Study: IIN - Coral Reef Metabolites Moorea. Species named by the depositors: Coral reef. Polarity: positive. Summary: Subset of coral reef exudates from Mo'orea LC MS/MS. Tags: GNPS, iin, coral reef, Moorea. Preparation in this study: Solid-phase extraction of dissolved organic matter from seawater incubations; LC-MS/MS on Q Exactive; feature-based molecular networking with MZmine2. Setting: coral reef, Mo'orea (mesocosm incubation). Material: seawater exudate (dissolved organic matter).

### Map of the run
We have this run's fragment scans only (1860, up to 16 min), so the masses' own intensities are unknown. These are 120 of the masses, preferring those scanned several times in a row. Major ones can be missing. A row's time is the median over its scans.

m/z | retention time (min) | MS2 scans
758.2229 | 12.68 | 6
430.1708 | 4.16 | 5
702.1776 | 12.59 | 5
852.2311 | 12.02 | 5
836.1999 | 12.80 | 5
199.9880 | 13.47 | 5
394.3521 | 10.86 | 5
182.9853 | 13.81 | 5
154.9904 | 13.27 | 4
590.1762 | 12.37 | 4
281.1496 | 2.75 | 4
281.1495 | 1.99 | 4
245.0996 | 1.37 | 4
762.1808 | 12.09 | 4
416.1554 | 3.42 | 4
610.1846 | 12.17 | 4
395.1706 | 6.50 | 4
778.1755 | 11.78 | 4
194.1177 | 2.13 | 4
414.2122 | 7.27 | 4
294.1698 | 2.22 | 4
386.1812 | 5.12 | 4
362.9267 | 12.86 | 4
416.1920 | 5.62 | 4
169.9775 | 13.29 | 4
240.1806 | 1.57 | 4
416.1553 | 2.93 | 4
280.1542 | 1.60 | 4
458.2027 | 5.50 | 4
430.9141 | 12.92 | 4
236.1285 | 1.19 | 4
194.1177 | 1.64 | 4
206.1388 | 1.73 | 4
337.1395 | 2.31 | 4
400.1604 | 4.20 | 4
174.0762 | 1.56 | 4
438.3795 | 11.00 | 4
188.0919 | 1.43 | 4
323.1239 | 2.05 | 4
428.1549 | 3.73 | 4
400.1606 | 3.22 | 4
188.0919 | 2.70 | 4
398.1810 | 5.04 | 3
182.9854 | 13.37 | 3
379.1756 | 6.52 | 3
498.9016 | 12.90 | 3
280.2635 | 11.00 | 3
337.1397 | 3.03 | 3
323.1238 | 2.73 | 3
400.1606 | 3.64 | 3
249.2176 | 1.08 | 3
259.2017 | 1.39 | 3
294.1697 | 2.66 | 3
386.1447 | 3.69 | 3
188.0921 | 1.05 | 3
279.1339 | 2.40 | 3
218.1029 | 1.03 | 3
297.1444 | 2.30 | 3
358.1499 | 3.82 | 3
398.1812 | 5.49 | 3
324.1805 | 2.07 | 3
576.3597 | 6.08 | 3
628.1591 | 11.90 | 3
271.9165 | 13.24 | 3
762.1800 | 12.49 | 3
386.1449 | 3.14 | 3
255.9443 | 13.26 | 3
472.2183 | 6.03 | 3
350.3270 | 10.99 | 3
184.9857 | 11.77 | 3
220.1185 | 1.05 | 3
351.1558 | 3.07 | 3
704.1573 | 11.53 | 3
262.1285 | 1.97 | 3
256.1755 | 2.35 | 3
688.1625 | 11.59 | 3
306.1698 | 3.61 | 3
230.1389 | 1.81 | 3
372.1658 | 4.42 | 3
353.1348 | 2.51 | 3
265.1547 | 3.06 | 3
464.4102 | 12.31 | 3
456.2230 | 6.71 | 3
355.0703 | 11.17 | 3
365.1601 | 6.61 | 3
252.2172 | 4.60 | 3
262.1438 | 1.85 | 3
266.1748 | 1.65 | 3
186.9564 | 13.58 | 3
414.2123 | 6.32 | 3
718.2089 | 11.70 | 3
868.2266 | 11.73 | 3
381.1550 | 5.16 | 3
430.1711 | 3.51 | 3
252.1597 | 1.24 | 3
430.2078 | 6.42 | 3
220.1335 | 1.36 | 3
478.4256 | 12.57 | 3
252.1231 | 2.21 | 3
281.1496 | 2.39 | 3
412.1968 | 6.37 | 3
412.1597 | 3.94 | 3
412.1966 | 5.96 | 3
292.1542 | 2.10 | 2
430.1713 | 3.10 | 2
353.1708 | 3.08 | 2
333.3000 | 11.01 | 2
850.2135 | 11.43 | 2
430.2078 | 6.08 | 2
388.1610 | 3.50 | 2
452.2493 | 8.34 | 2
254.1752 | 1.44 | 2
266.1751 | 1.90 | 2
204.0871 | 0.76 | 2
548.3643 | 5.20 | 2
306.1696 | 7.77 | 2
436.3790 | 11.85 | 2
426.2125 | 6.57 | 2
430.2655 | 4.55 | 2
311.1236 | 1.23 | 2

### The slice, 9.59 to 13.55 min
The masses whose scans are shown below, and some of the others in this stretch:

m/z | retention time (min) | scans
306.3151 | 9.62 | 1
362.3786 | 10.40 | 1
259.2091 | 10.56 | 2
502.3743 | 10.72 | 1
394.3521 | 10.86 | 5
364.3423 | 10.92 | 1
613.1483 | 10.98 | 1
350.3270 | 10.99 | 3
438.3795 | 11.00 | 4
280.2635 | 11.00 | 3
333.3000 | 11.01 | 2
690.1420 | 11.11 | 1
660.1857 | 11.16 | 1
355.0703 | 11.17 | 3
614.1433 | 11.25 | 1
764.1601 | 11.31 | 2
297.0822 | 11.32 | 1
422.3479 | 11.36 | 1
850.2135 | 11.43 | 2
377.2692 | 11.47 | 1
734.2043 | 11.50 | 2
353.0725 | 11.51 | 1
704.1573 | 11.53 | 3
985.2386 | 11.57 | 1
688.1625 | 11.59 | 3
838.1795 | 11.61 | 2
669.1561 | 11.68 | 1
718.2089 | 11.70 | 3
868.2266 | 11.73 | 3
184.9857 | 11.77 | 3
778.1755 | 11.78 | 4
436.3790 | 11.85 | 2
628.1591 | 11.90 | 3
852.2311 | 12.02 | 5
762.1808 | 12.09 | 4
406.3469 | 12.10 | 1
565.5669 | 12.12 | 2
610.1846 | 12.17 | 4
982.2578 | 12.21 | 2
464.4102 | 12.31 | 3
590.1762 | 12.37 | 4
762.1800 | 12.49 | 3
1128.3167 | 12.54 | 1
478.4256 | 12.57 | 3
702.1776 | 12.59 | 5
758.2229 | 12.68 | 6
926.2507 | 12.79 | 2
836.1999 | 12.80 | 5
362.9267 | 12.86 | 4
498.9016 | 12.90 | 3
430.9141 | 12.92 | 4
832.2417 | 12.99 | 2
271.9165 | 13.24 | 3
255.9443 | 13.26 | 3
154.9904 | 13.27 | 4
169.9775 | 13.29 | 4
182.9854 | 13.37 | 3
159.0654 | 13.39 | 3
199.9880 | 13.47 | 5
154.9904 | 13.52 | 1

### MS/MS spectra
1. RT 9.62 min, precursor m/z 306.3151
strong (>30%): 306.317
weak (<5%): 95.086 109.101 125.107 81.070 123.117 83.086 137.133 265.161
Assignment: Small ions: 137.133 C10H17+, 123.117 C9H15+, 109.101 C8H13+, 95.086 C7H11+, 83.086 C6H11+, 81.070 C6H9+.

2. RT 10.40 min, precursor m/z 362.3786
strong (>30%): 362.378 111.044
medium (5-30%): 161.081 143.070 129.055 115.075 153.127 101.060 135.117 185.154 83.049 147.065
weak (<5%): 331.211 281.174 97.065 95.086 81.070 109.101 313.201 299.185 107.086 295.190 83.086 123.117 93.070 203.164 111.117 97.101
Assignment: Small ions: 153.127 C10H17O+, 143.070 C7H11O3+, 135.117 C10H15+, 129.055 C6H9O3+, 115.075 C6H11O2+, 111.044 C6H7O2+, 109.101 C8H13+, 101.060 C5H9O2+, 97.065 C6H9O+, 95.086 C7H11+, 83.049 C5H7O+, 81.070 C6H9+.

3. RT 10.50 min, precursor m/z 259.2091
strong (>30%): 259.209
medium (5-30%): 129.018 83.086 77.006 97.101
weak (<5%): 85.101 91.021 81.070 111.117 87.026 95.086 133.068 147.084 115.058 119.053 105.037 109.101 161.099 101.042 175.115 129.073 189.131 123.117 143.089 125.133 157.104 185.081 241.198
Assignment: Likely formula C15H30OS ([M+H]+, ion C15H31OS+). Confidence 0.91.
Assigned peaks:
259.209 precursor
241.198 C15H29S+ loss of H2O
189.131 C10H21OS+ loss of C5H10
175.115 C9H19OS+ loss of C6H12
161.099 C8H17OS+ loss of C7H14
157.104 C9H17S+
147.084 C7H15OS+
143.089 C8H15S+
133.068 C6H13OS+
129.073 C7H13S+
125.133 C9H17+
123.117 C9H15+
119.053 C5H11OS+
115.058 C6H11S+
111.117 C8H15+
109.101 C8H13+
105.037 C4H9OS+
101.042 C5H9S+
97.101 C7H13+
95.086 C7H11+
91.021 C3H7OS+
87.026 C4H7S+
85.101 C6H13+
83.086 C6H11+
81.070 C6H9+
77.006 C2H5OS+

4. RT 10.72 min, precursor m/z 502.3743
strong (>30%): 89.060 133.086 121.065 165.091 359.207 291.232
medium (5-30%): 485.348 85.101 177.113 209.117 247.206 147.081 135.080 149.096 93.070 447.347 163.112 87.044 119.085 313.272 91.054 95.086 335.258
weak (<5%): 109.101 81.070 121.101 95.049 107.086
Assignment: Likely formula C27H48O7 ([M+NH4]+, ion C27H52NO7+). Confidence 0.99. Likely class: Benzene and substituted derivatives.
Assigned peaks:
485.348 C27H49O7+ loss of NH3
359.207 C18H31O7+
247.206 C17H27O+
209.117 C12H17O3+
165.091 C10H13O2+
163.112 C11H15O+
149.096 C10H13O+
147.081 C10H11O+
135.080 C9H11O+
121.101 C9H13+
121.065 C8H9O+
119.085 C9H11+
109.101 C8H13+
107.086 C8H11+
95.086 C7H11+
95.049 C6H7O+
93.070 C7H9+
91.054 C7H7+
87.044 C4H7O2+
85.101 C6H13+
81.070 C6H9+
Chance of each structure for C27H48O7 [M+NH4]+:
CCCCCCC(C)(C)c1ccc(OCCOCCOCCOCCOCCOCCO)cc1 (21%)
CCCCCCCCCc1ccc(OCCOCCOCCOCCOCCOCCO)cc1 (14%)
other (65%)

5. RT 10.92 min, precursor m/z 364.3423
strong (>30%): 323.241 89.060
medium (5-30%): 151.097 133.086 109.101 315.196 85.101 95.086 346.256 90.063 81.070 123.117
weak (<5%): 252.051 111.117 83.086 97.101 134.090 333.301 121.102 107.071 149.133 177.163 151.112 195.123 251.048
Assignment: Ion formula probably C20H46NO4+.

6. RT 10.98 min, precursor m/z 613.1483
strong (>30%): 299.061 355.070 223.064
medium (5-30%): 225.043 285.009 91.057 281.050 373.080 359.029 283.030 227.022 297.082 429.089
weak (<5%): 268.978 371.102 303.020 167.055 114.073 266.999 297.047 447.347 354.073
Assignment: Reads as siloxane background ion. Confidence 0.95.

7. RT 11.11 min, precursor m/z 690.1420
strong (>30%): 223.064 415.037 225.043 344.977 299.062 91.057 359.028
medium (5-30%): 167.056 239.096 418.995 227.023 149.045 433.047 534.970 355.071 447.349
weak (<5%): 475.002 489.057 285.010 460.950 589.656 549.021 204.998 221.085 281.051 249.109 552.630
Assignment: Reads as siloxane background ion. Confidence 0.95.

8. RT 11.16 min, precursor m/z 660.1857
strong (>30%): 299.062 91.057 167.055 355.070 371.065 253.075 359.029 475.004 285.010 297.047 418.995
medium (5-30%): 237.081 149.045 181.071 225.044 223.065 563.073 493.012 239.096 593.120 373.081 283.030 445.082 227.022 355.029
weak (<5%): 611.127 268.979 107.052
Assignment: Reads as siloxane background ion. Confidence 0.95.

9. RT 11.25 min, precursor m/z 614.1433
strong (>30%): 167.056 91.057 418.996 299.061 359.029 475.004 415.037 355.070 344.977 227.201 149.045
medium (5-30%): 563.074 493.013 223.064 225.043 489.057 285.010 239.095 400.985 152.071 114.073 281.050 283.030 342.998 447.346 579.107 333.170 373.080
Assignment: Reads as siloxane background ion. Confidence 0.95.

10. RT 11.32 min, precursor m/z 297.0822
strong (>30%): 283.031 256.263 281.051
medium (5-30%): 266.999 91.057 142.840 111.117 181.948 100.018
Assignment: Reads as metal adduct ion. Confidence 0.76.

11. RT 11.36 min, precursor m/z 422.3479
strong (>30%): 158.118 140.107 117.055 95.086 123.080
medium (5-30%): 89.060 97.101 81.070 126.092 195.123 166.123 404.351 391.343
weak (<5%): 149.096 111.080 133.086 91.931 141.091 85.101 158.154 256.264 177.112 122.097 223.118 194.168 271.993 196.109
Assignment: Ion formula probably C22H48NO6+. Confidence 0.77.
Assigned peaks:
195.123 C8H19O5+
166.123 C10H16NO+
158.118 C8H16NO2+
149.096 C10H13O+
141.091 C8H13O2+
123.080 C8H11O+
117.055 C5H9O3+
111.080 C7H11O+
97.101 C7H13+
95.086 C7H11+
85.101 C6H13+
81.070 C6H9+

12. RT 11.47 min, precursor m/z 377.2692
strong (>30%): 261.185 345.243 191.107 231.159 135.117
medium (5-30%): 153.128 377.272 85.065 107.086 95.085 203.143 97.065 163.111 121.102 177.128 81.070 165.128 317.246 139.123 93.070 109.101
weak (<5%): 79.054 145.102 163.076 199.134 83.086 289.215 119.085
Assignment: Likely formula C23H36O4 ([M+H]+, ion C23H37O4+). Confidence 0.89.
Assigned peaks:
377.272 precursor
345.243 C22H33O3+ loss of CH4O
261.185 C17H25O2+
231.159 C12H23O4+
203.143 C14H19O+
191.107 C12H15O2+
177.128 C12H17O+
165.128 C11H17O+
163.111 C11H15O+
153.128 C10H17O+
135.117 C10H15+
121.102 C9H13+
109.101 C8H13+
107.086 C8H11+
97.065 C6H9O+
95.085 C7H11+
93.070 C7H9+
85.065 C5H9O+
81.070 C6H9+

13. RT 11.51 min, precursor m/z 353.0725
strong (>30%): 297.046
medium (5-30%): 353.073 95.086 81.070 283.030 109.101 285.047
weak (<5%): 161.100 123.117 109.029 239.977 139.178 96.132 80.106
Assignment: Formula candidates: C16H18ClN2O3S+ 0.46; C13H13N4O8+ 0.36. Small ions: 109.101 C8H13+, 95.086 C7H11+, 81.070 C6H9+.

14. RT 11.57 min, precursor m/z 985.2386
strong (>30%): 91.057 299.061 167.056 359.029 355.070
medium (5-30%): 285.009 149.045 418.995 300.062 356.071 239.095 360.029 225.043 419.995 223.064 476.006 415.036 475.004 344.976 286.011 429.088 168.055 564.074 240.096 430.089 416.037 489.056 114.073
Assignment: Reads as siloxane background ion. Confidence 0.95.

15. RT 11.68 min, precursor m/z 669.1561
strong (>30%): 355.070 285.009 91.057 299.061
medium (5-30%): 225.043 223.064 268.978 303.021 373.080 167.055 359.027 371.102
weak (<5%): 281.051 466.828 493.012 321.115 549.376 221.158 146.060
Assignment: Reads as siloxane background ion. Confidence 0.95.

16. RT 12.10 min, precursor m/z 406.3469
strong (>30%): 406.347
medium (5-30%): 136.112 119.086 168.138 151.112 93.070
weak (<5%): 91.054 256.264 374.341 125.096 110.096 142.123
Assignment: Small ions: 168.138 C10H18NO+, 151.112 C10H15O+, 142.123 C8H16NO+, 136.112 C9H14N+, 125.096 C8H13O+, 119.086 C9H11+, 110.096 C7H12N+, 93.070 C7H9+, 91.054 C7H7+.

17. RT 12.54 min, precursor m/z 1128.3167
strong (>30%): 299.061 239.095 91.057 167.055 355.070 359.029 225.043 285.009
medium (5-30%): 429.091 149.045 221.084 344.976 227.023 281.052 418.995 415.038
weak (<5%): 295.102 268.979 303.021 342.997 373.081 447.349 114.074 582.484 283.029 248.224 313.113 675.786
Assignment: Reads as siloxane background ion. Confidence 0.95.

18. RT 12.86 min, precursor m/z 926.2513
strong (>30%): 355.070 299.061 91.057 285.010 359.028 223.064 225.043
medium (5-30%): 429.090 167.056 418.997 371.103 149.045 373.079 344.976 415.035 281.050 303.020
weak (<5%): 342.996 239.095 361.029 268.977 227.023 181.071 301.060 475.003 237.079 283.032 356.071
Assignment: Reads as siloxane background ion. Confidence 0.95.

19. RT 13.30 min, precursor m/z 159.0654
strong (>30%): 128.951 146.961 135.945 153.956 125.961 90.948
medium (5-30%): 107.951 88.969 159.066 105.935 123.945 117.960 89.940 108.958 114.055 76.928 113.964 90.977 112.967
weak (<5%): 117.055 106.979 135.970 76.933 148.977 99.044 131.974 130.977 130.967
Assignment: Reads as inorganic or metal-containing ion. Confidence 0.80.

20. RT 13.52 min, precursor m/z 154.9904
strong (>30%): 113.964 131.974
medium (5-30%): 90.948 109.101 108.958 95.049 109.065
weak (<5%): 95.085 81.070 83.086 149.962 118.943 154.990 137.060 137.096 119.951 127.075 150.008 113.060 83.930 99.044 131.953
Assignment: Probably not a sample metabolite as such: iron adduct ion, FeC4H7N2O+. Confidence 0.92.

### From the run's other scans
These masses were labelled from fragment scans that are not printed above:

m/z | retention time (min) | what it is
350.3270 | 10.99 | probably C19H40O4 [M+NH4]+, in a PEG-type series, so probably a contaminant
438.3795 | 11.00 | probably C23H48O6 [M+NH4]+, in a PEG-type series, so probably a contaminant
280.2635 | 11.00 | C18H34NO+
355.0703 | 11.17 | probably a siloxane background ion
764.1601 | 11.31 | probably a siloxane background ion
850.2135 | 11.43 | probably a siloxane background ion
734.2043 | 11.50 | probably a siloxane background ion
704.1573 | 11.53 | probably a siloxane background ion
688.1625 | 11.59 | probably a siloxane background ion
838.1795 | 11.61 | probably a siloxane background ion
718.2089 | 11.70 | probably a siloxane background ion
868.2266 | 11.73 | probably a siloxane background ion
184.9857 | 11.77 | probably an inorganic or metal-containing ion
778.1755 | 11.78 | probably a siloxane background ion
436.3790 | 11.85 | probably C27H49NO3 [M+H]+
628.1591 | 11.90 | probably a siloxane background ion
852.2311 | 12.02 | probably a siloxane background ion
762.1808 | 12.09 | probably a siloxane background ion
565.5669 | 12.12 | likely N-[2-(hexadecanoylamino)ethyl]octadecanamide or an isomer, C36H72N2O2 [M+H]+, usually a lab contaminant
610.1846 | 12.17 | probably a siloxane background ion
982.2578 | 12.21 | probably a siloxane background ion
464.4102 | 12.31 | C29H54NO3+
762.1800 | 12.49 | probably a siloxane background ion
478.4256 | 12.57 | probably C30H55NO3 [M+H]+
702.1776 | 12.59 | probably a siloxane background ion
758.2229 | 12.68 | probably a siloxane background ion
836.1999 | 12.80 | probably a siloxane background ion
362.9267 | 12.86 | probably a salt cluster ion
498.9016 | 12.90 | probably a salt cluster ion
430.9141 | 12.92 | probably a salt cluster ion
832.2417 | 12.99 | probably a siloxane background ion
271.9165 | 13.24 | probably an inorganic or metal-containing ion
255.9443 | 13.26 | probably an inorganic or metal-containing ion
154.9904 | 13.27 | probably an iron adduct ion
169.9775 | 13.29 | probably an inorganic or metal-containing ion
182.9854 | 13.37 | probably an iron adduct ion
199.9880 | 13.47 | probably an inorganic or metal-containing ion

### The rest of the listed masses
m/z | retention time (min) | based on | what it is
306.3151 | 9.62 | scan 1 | unassigned
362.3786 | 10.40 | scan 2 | unassigned
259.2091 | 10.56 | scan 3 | probably C15H30OS [M+H]+
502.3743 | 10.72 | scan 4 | probably C27H48O7 [M+NH4]+, in a PEG-type series, so probably a contaminant
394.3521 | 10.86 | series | probably an ethoxylated polymer, in a series with steps of C2H4O
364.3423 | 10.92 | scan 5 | tentatively C20H46NO4+, in a PEG-type series, so probably a contaminant
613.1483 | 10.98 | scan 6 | probably a siloxane background ion
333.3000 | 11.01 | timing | probably [M+H]+ of the molecule that gives 350.3270 (C19H40O4), in a PEG-type series, so probably a contaminant
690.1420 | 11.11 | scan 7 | probably a siloxane background ion
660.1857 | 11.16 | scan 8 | probably a siloxane background ion
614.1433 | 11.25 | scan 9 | probably a siloxane background ion
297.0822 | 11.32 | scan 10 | probably a metal adduct ion
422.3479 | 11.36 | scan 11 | tentatively C22H48NO6+
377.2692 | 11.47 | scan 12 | probably C23H36O4 [M+H]+
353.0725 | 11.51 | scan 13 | unassigned
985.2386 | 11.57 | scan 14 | probably a siloxane background ion
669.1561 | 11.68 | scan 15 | probably a siloxane background ion
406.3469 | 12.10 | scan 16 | unassigned
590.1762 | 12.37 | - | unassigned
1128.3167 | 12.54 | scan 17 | probably a siloxane background ion
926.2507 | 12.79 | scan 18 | probably a siloxane background ion
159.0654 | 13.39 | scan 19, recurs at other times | probably an inorganic or metal-containing ion (perhaps background, or a peak's tail)
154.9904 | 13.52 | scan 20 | probably an iron adduct ion

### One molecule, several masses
- At 10.99 min, 2 masses probably come from one molecule, C19H40O4, in a PEG-type series, so probably a contaminant: 350.3270 [M+NH4]+ and 333.3000 [M+H]+.